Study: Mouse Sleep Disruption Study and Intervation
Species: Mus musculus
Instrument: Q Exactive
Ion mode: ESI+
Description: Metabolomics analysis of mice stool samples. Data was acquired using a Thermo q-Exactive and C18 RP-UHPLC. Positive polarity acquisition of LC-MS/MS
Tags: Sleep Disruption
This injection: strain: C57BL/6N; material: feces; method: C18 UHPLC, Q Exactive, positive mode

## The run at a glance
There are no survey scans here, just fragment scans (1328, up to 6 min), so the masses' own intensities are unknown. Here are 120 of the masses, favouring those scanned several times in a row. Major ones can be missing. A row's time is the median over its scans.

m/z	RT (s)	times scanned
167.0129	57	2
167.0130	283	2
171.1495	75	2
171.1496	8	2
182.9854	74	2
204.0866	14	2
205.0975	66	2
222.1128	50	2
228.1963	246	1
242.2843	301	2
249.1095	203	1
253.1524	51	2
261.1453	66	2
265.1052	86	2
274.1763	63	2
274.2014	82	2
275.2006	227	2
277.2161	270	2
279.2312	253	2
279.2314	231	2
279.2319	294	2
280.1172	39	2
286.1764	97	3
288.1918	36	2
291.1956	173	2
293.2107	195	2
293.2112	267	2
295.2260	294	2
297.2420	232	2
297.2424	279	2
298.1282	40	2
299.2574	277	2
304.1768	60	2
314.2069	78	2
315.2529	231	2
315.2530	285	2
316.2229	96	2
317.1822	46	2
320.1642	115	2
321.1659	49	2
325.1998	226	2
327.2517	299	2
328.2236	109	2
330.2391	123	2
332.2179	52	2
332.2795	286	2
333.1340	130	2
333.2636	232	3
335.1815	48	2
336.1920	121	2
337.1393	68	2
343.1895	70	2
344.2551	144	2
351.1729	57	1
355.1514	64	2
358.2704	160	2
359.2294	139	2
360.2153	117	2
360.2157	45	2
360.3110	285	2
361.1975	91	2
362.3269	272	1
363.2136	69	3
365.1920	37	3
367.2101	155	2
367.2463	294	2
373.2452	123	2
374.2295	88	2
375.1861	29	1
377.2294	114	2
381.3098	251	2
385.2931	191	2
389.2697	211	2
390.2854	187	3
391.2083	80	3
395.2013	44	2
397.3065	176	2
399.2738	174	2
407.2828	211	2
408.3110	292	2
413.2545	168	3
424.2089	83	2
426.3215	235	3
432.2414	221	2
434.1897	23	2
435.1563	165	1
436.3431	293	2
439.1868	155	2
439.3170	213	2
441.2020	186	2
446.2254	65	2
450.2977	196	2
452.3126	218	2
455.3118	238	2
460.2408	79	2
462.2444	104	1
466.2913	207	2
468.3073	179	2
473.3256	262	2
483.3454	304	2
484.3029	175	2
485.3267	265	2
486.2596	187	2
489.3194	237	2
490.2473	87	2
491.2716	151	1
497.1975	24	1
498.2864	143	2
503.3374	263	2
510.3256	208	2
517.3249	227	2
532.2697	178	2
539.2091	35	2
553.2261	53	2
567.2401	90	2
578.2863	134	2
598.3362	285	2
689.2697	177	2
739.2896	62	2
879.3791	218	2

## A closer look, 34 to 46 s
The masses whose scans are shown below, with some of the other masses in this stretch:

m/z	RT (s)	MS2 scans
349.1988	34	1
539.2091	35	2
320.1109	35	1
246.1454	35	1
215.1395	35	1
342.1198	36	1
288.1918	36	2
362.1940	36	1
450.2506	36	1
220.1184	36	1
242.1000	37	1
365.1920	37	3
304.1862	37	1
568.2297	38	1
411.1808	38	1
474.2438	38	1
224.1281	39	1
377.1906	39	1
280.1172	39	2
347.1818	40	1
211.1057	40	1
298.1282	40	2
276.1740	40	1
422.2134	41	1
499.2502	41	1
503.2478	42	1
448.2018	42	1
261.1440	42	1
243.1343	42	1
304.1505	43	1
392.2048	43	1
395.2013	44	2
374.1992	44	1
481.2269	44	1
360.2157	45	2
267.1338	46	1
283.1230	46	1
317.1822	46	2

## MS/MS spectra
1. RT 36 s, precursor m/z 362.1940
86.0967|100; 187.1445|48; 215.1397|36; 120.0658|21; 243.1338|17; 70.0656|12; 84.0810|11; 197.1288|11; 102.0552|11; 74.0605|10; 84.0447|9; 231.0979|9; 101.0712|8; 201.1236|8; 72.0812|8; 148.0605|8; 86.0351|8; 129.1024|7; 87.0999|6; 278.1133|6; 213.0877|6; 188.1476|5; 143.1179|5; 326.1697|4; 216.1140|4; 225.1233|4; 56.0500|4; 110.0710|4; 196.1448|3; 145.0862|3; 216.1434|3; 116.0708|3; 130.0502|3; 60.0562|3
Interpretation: Likely formula C15H27N3O7 ([M+H]+, ion C15H28N3O7+). (p = 1.00). Likely class: Polypeptides.
Fragment ions: 70.0656 C4H8N+; 72.0812 C4H10N+; 74.0605 C3H8NO+; 84.0447 C4H6NO+; 84.0810 C5H10N+; 86.0967 C5H12N+; 101.0712 C4H9N2O+; 102.0552 C4H8NO2+; 120.0658 C4H10NO3+; 129.1024 C6H13N2O+; 143.1179 C7H15N2O+; 148.0605 C5H10NO4+; 187.1445 C9H19N2O2+; 197.1288 C10H17N2O2+; 201.1236 C9H17N2O3+; 213.0877 C9H13N2O4+; 215.1397 C10H19N2O3+; 216.1140 C12H14N3O+; 231.0979 C9H15N2O5+; 243.1338 C11H19N2O4+; 278.1133 C13H16N3O4+; 326.1697 C15H24N3O5+
Chance of each structure for C15H27N3O7 [M+H]+: Leu-Glu-Thr, CC(C)CC(N)C(=O)NC(CCC(=O)O)C(=O)NC(C(=O)O)C(C)O (0.09); Ile-Glu-Thr, CCC(C)C(N)C(=O)NC(CCC(=O)O)C(=O)NC(C(=O)O)C(C)O (0.05); Leu-Thr-Glu, CC(C)CC(N)C(=O)NC(C(=O)NC(CCC(=O)O)C(=O)O)C(C)O (0.04); none of these (0.82)

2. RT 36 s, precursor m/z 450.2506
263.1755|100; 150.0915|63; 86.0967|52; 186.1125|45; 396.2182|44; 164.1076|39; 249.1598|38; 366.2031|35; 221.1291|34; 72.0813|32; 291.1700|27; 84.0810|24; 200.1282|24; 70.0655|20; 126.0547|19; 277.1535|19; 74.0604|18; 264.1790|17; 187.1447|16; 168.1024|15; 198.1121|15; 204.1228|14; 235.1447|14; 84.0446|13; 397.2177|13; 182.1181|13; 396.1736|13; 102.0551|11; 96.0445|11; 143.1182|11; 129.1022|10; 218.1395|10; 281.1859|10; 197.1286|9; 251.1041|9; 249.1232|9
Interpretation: Losses from the precursor: 3 H2O to 396.2182. Fragments with one fitting formula: 164.1076 C10H14NO+, 102.0551 C4H8NO2+, 86.0967 C5H12N+, 84.0810 C5H10N+, 84.0446 C4H6NO+, 74.0604 C3H8NO+, 72.0813 C4H10N+, 70.0655 C4H8N+. Possible markers: 86.0967 (leucine or isoleucine immonium), 84.0810 (lysine or pipecolate immonium), 70.0655 (proline immonium). No confident formula. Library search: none.

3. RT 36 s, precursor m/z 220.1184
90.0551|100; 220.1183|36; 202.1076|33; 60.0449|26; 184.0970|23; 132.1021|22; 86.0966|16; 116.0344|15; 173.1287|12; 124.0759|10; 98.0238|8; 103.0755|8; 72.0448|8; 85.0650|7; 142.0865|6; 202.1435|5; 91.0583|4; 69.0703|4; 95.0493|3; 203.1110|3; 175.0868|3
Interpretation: Formula C9H17NO5, ion [M+H]+. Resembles pantothenic acid (CC(C)(CO)C(O)C(=O)NCCC(=O)O) but not peak for peak; possibly an isomer.
Fragment ions: 69.0703 C5H9+; 72.0448 C3H6NO+; 85.0650 C5H9O+; 86.0966 C5H12N+; 90.0551 C3H8NO2+; 95.0493 C6H7O+; 98.0238 C4H4NO2+; 103.0755 C5H11O2+; 116.0344 C4H6NO3+; 124.0759 C7H10NO+; 142.0865 C7H12NO2+; 184.0970 C9H14NO3+; 202.1076 C9H16NO4+; 220.1183 C9H18NO5+ (precursor)

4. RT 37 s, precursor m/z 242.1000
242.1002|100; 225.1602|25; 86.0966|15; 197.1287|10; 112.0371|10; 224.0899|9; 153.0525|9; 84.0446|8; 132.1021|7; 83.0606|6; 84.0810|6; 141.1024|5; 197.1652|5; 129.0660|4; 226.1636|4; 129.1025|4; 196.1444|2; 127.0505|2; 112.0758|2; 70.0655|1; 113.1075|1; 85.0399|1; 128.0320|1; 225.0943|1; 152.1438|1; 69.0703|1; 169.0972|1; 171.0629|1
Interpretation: Comes out with scan 3, and the two masses fit one molecule, C9H17NO5, as [M+H]+ there and [M+Na]+ here. The ion is then C9H17NNaO5+.
Fragment ions: 70.0655 C4H8N+; 84.0446 C4H6NO+; 84.0810 C5H10N+; 86.0966 C5H12N+; 112.0371 C3H7NNaO2+; 112.0758 C6H10NO+; 132.1021 C6H14NO2+; 153.0525 C6H10NaO3+; 224.0899 C9H15NNaO4+; 242.1002 C9H17NNaO5+ (precursor)

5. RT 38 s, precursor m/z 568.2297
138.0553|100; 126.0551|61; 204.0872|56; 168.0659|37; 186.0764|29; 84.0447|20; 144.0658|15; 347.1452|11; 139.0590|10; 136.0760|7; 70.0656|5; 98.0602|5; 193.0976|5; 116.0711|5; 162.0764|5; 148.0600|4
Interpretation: Fragments with one fitting formula: 144.0658 C6H10NO3+, 84.0447 C4H6NO+, 70.0656 C4H8N+. Possible markers: 84.0447 (glutamate or glutamine fragment). No confident formula. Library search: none.

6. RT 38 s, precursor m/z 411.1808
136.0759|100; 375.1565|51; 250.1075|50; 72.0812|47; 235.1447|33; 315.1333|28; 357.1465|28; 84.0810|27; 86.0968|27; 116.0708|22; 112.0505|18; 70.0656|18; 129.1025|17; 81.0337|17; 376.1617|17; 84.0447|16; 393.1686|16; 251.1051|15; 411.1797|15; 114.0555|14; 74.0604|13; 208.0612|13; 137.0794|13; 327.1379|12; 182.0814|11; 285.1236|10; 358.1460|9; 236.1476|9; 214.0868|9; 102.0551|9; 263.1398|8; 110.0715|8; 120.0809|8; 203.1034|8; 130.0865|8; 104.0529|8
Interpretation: Fragments with one fitting formula: 120.0809 C8H10N+, 116.0708 C5H10NO2+, 114.0555 C5H8NO2+, 112.0505 C4H6N3O+, 102.0551 C4H8NO2+, 86.0968 C5H12N+, 84.0810 C5H10N+, 84.0447 C4H6NO+, 74.0604 C3H8NO+, 72.0812 C4H10N+, 70.0656 C4H8N+. Possible markers: 86.0968 (leucine or isoleucine immonium), 84.0810 (lysine or pipecolate immonium), 84.0447 (glutamate or glutamine fragment). No confident formula. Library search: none.

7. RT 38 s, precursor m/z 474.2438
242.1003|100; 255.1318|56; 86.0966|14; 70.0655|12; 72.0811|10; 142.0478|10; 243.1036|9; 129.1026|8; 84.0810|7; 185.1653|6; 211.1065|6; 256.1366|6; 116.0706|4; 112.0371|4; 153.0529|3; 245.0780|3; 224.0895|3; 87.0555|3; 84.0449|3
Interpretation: Fragments with one fitting formula: 129.1026 C6H13N2O+, 86.0966 C5H12N+, 84.0810 C5H10N+, 72.0811 C4H10N+, 70.0655 C4H8N+. No confident formula. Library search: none.

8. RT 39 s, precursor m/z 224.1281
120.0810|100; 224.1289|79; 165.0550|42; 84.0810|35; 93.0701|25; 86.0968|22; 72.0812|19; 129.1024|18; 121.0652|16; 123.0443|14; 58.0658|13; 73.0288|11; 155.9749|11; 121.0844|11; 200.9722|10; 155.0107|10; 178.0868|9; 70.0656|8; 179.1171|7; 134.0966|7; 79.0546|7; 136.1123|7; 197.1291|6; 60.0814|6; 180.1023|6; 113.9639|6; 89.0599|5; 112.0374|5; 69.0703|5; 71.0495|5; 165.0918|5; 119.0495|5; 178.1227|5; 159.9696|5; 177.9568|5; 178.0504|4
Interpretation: Best ion formula, uncertain: C12H18NO3+. (p = 0.52).
Fragment ions: 58.0658 C3H8N+; 60.0814 C3H10N+; 69.0703 C5H9+; 70.0656 C4H8N+; 71.0495 C4H7O+; 72.0812 C4H10N+; 73.0288 C3H5O2+; 79.0546 C6H7+; 84.0810 C5H10N+; 86.0968 C5H12N+; 93.0701 C7H9+; 119.0495 C8H7O+; 120.0810 C8H10N+; 121.0652 C8H9O+; 123.0443 C7H7O2+; 134.0966 C9H12N+; 136.1123 C9H14N+; 165.0550 C9H9O3+; 165.0918 C10H13O2+; 178.0868 C10H12NO2+; 178.1227 C11H16NO+; 180.1023 C10H14NO2+; 224.1289 C12H18NO3+ (precursor)

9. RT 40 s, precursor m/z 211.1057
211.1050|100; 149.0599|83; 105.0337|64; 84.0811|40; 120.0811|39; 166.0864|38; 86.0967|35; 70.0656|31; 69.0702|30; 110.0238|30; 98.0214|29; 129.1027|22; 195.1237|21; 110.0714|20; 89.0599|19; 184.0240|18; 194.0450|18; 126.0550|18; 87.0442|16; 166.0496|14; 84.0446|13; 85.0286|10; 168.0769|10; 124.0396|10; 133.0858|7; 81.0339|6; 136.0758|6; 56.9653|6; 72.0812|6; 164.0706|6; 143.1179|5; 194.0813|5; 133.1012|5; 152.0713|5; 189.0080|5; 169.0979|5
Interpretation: Likely formula C8H16N2O3 ([M+Na]+, ion C8H16N2NaO3+). A better scan would help confirm this. (p = 0.86).
Fragment ions: 69.0702 C5H9+; 70.0656 C4H8N+; 72.0812 C4H10N+; 81.0339 C5H5O+; 84.0446 C4H6NO+; 84.0811 C5H10N+; 85.0286 C4H5O2+; 86.0967 C5H12N+; 87.0442 C4H7O2+; 89.0599 C4H9O2+; 98.0214 C2H5NNaO2+; 105.0337 C7H5O+; 110.0238 C5H4NO2+; 120.0811 C8H10N+; 124.0396 C6H6NO2+; 126.0550 C6H8NO2+; 129.1027 C6H13N2O+; 133.0858 C6H13O3+; 136.0758 C8H10NO+; 143.1179 C7H15N2O+; 152.0713 C8H10NO2+; 169.0979 C8H13N2O2+; 211.1050 C8H16N2NaO3+ (precursor)

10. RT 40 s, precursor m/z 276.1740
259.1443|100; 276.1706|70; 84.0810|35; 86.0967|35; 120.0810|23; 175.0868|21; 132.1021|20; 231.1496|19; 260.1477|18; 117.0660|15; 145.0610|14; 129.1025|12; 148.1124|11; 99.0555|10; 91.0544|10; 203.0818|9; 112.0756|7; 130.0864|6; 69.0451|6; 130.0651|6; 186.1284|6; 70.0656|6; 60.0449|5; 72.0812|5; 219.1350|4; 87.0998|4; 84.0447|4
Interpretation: Fragments with one fitting formula: 148.1124 C10H14N+, 130.0651 C9H8N+, 120.0810 C8H10N+, 117.0660 C4H9N2O2+, 99.0555 C4H7N2O+, 91.0544 C7H7+, 86.0967 C5H12N+, 84.0810 C5H10N+, 70.0656 C4H8N+, 69.0451 C3H5N2+. Possible markers: 120.0810 (phenylalanine immonium), 86.0967 (leucine or isoleucine immonium), 84.0810 (lysine or pipecolate immonium). No confident formula. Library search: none.

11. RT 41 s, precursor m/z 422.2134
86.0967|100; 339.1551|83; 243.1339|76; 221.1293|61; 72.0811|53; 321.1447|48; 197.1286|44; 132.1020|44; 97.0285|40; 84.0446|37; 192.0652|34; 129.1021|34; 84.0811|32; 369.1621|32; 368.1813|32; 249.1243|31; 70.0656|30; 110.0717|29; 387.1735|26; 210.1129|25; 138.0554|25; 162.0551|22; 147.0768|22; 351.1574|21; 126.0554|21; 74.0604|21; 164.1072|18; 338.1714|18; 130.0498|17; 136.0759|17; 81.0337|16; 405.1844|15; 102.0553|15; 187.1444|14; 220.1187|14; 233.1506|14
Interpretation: Losses from the precursor: 3 H2O to 368.1813. Formula candidates: C17H32N3O9+, score 0.77; C21H32N3O4S+, score 0.09. Under C17H32N3O9+: fragment formulas: 368.1813 C17H26N3O6+, 351.1574 C17H23N2O6+, 339.1551 C16H23N2O6+, 338.1714 C16H24N3O5+, 321.1447 C16H21N2O5+, 243.1339 C11H19N2O4+, 233.1506 C10H21N2O4+, 221.1293 C12H17N2O2+, 220.1187 C9H18NO5+, 210.1129 C11H16NO3+, 197.1286 C10H17N2O2+, 192.0652 C10H10NO3+, 187.1444 C9H19N2O2+, 164.1072 C10H14NO+, 162.0551 C9H8NO2+, 147.0768 C5H11N2O3+, 138.0554 C7H8NO2+, 136.0759 C8H10NO+, 132.1020 C6H14NO2+, 130.0498 C5H8NO3+, 129.1021 C6H13N2O+, 126.0554 C6H8NO2+, 110.0717 C5H8N3+, 102.0553 C4H8NO2+, 97.0285 C5H5O2+, 86.0967 C5H12N+, 84.0811 C5H10N+, 84.0446 C4H6NO+, 81.0337 C5H5O+, 74.0604 C3H8NO+, 72.0811 C4H10N+, 70.0656 C4H8N+. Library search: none.

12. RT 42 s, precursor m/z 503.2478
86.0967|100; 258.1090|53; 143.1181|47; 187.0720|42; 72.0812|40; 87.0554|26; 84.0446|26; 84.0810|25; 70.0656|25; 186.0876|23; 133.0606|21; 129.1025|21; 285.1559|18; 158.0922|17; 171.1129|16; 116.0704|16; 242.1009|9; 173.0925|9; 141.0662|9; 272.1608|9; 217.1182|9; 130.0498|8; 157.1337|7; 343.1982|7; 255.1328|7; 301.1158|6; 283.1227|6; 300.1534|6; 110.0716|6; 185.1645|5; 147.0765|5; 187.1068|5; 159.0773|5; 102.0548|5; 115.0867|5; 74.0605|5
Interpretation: Likely formula C20H34N6O9 ([M+H]+, ion C20H35N6O9+). A better scan would help confirm this. (p = 0.74).
Fragment ions: 70.0656 C4H8N+; 72.0812 C4H10N+; 74.0605 C3H8NO+; 84.0446 C4H6NO+; 84.0810 C5H10N+; 86.0967 C5H12N+; 87.0554 C3H7N2O+; 102.0548 C4H8NO2+; 110.0716 C5H8N3+; 115.0867 C5H11N2O+; 116.0704 C5H10NO2+; 129.1025 C6H13N2O+; 130.0498 C5H8NO3+; 133.0606 C4H9N2O3+; 141.0662 C6H9N2O2+; 143.1181 C7H15N2O+; 147.0765 C5H11N2O3+; 157.1337 C8H17N2O+; 158.0922 C6H12N3O2+; 159.0773 C6H11N2O3+; 171.1129 C8H15N2O2+; 173.0925 C7H13N2O3+; 185.1645 C10H21N2O+; 186.0876 C7H12N3O3+; 217.1182 C9H17N2O4+; 258.1090 C10H16N3O5+; 272.1608 C12H22N3O4+; 301.1158 C11H17N4O6+

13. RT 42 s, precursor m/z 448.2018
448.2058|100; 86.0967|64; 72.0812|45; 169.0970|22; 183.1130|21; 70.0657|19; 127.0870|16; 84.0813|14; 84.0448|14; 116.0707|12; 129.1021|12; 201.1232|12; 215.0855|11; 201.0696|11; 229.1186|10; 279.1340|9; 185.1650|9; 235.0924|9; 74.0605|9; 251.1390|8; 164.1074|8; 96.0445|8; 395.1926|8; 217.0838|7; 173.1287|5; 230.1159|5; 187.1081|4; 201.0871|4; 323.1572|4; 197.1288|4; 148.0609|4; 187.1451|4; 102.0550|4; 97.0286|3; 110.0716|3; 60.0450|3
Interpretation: Fragments with one fitting formula: 127.0870 C6H11N2O+, 116.0707 C5H10NO2+, 102.0550 C4H8NO2+, 86.0967 C5H12N+, 84.0813 C5H10N+, 84.0448 C4H6NO+, 74.0605 C3H8NO+, 72.0812 C4H10N+, 70.0657 C4H8N+. Possible markers: 86.0967 (leucine or isoleucine immonium), 84.0813 (lysine or pipecolate immonium), 84.0448 (glutamate or glutamine fragment). Formula candidates: C21H30N5O4S+, score 0.12. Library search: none.

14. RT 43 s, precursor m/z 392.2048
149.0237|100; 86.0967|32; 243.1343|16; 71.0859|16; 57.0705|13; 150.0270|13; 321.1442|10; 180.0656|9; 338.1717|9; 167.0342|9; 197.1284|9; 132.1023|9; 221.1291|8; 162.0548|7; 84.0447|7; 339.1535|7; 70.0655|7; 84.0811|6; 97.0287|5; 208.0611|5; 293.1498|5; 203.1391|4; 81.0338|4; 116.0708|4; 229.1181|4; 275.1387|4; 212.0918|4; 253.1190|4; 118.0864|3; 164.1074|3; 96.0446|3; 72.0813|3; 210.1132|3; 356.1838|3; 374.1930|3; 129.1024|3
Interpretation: Fragments with one fitting formula: 132.1023 C6H14NO2+, 97.0287 C5H5O2+, 86.0967 C5H12N+, 84.0811 C5H10N+, 84.0447 C4H6NO+, 71.0859 C5H11+, 70.0655 C4H8N+, 57.0705 C4H9+. Possible markers: 86.0967 (leucine or isoleucine immonium). No confident formula. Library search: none.

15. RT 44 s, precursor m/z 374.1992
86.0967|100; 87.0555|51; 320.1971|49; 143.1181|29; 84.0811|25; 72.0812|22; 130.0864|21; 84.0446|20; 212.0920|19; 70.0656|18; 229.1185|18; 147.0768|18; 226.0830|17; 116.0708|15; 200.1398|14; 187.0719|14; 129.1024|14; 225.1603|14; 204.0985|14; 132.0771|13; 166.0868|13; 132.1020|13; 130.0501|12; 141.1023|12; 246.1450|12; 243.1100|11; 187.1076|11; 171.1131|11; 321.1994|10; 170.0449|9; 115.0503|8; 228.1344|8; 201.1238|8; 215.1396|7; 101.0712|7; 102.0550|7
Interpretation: Fragments with one fitting formula: 130.0501 C5H8NO3+, 116.0708 C5H10NO2+, 115.0503 C4H7N2O2+, 102.0550 C4H8NO2+, 101.0712 C4H9N2O+, 87.0555 C3H7N2O+, 86.0967 C5H12N+, 84.0811 C5H10N+, 84.0446 C4H6NO+, 72.0812 C4H10N+, 70.0656 C4H8N+. Possible markers: 86.0967 (leucine or isoleucine immonium), 84.0811 (lysine or pipecolate immonium), 84.0446 (glutamate or glutamine fragment). No confident formula. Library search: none.

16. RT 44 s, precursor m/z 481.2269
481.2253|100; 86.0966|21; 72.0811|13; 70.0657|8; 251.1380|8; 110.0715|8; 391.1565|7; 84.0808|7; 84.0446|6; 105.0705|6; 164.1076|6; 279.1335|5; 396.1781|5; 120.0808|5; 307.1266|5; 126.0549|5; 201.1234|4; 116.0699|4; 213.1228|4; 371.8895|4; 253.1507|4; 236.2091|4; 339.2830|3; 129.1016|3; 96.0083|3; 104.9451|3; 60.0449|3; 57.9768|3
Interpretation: Likely formula C20H34N4O8 ([M+Na]+, ion C20H34N4NaO8+). This ion alone may not settle the call. (p = 0.78).
Fragment ions: 60.0449 C2H6NO+; 70.0657 C4H8N+; 72.0811 C4H10N+; 84.0446 C4H6NO+; 84.0808 C5H10N+; 86.0966 C5H12N+; 96.0083 C4H2NO2+; 105.0705 C8H9+; 110.0715 C5H8N3+; 116.0699 C5H10NO2+; 120.0808 C8H10N+; 126.0549 C6H8NO2+; 129.1016 C6H13N2O+; 164.1076 C10H14NO+; 201.1234 C9H17N2O3+; 213.1228 C10H17N2O3+; 236.2091 C12H27N3Na+; 253.1507 C8H21N4O5+; 396.1781 C18H26N3O7+; 481.2253 C20H34N4NaO8+ (precursor)

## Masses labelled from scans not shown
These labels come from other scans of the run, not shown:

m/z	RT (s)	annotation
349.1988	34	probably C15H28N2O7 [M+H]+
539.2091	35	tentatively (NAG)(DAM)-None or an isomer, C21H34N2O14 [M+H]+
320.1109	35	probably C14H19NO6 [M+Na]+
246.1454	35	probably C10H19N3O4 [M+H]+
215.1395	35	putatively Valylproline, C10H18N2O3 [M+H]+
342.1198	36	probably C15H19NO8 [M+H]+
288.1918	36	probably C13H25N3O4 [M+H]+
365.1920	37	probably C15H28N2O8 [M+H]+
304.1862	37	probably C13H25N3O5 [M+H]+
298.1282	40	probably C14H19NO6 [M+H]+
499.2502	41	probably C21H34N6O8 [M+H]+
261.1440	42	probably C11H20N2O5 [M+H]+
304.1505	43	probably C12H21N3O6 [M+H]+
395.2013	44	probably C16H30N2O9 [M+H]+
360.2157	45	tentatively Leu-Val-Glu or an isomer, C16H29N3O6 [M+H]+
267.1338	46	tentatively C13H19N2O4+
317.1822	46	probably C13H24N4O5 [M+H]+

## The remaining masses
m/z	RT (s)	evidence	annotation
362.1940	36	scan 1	probably C15H27N3O7 [M+H]+
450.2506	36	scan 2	unknown
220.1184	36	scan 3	tentatively pantothenic acid or an isomer, C9H17NO5 [M+H]+
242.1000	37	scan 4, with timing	probably [M+Na]+ of the molecule that gives 220.1184 (tentatively pantothenic acid or an isomer)
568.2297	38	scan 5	unknown
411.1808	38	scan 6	unknown
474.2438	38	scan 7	unknown
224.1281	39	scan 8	tentatively C12H18NO3+
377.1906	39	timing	probably [M+H-H2O]+ of the molecule that gives 395.2013 (C16H30N2O9)
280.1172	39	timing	probably [M+H-H2O]+ of the molecule that gives 298.1282 (C14H19NO6)
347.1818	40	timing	probably [M+H-H2O]+ of the molecule that gives 365.1920 (C15H28N2O8)
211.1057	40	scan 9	probably C8H16N2O3 [M+Na]+
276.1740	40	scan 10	unknown
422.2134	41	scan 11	unknown
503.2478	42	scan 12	probably C20H34N6O9 [M+H]+
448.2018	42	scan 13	unknown
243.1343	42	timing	probably [M+H-H2O]+ of the molecule that gives 261.1440 (C11H20N2O5)
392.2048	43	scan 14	unknown
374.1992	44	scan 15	unknown
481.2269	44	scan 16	probably C20H34N4O8 [M+Na]+
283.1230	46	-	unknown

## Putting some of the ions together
- At 36 s, 2 masses probably come from one molecule, tentatively pantothenic acid or an isomer (C9H17NO5): 220.1184 [M+H]+ and 242.1000 [M+Na]+.
- At 37 s, 2 masses probably come from one molecule, C15H28N2O8: 365.1920 [M+H]+ and 347.1818 [M+H-H2O]+.
- At 40 s, 2 masses probably come from one molecule, C14H19NO6: 298.1282 [M+H]+ and 280.1172 [M+H-H2O]+.
- At 42 s, 2 masses probably come from one molecule, C11H20N2O5: 261.1440 [M+H]+ and 243.1343 [M+H-H2O]+.
- At 44 s, 2 masses probably come from one molecule, C16H30N2O9: 395.2013 [M+H]+ and 377.1906 [M+H-H2O]+.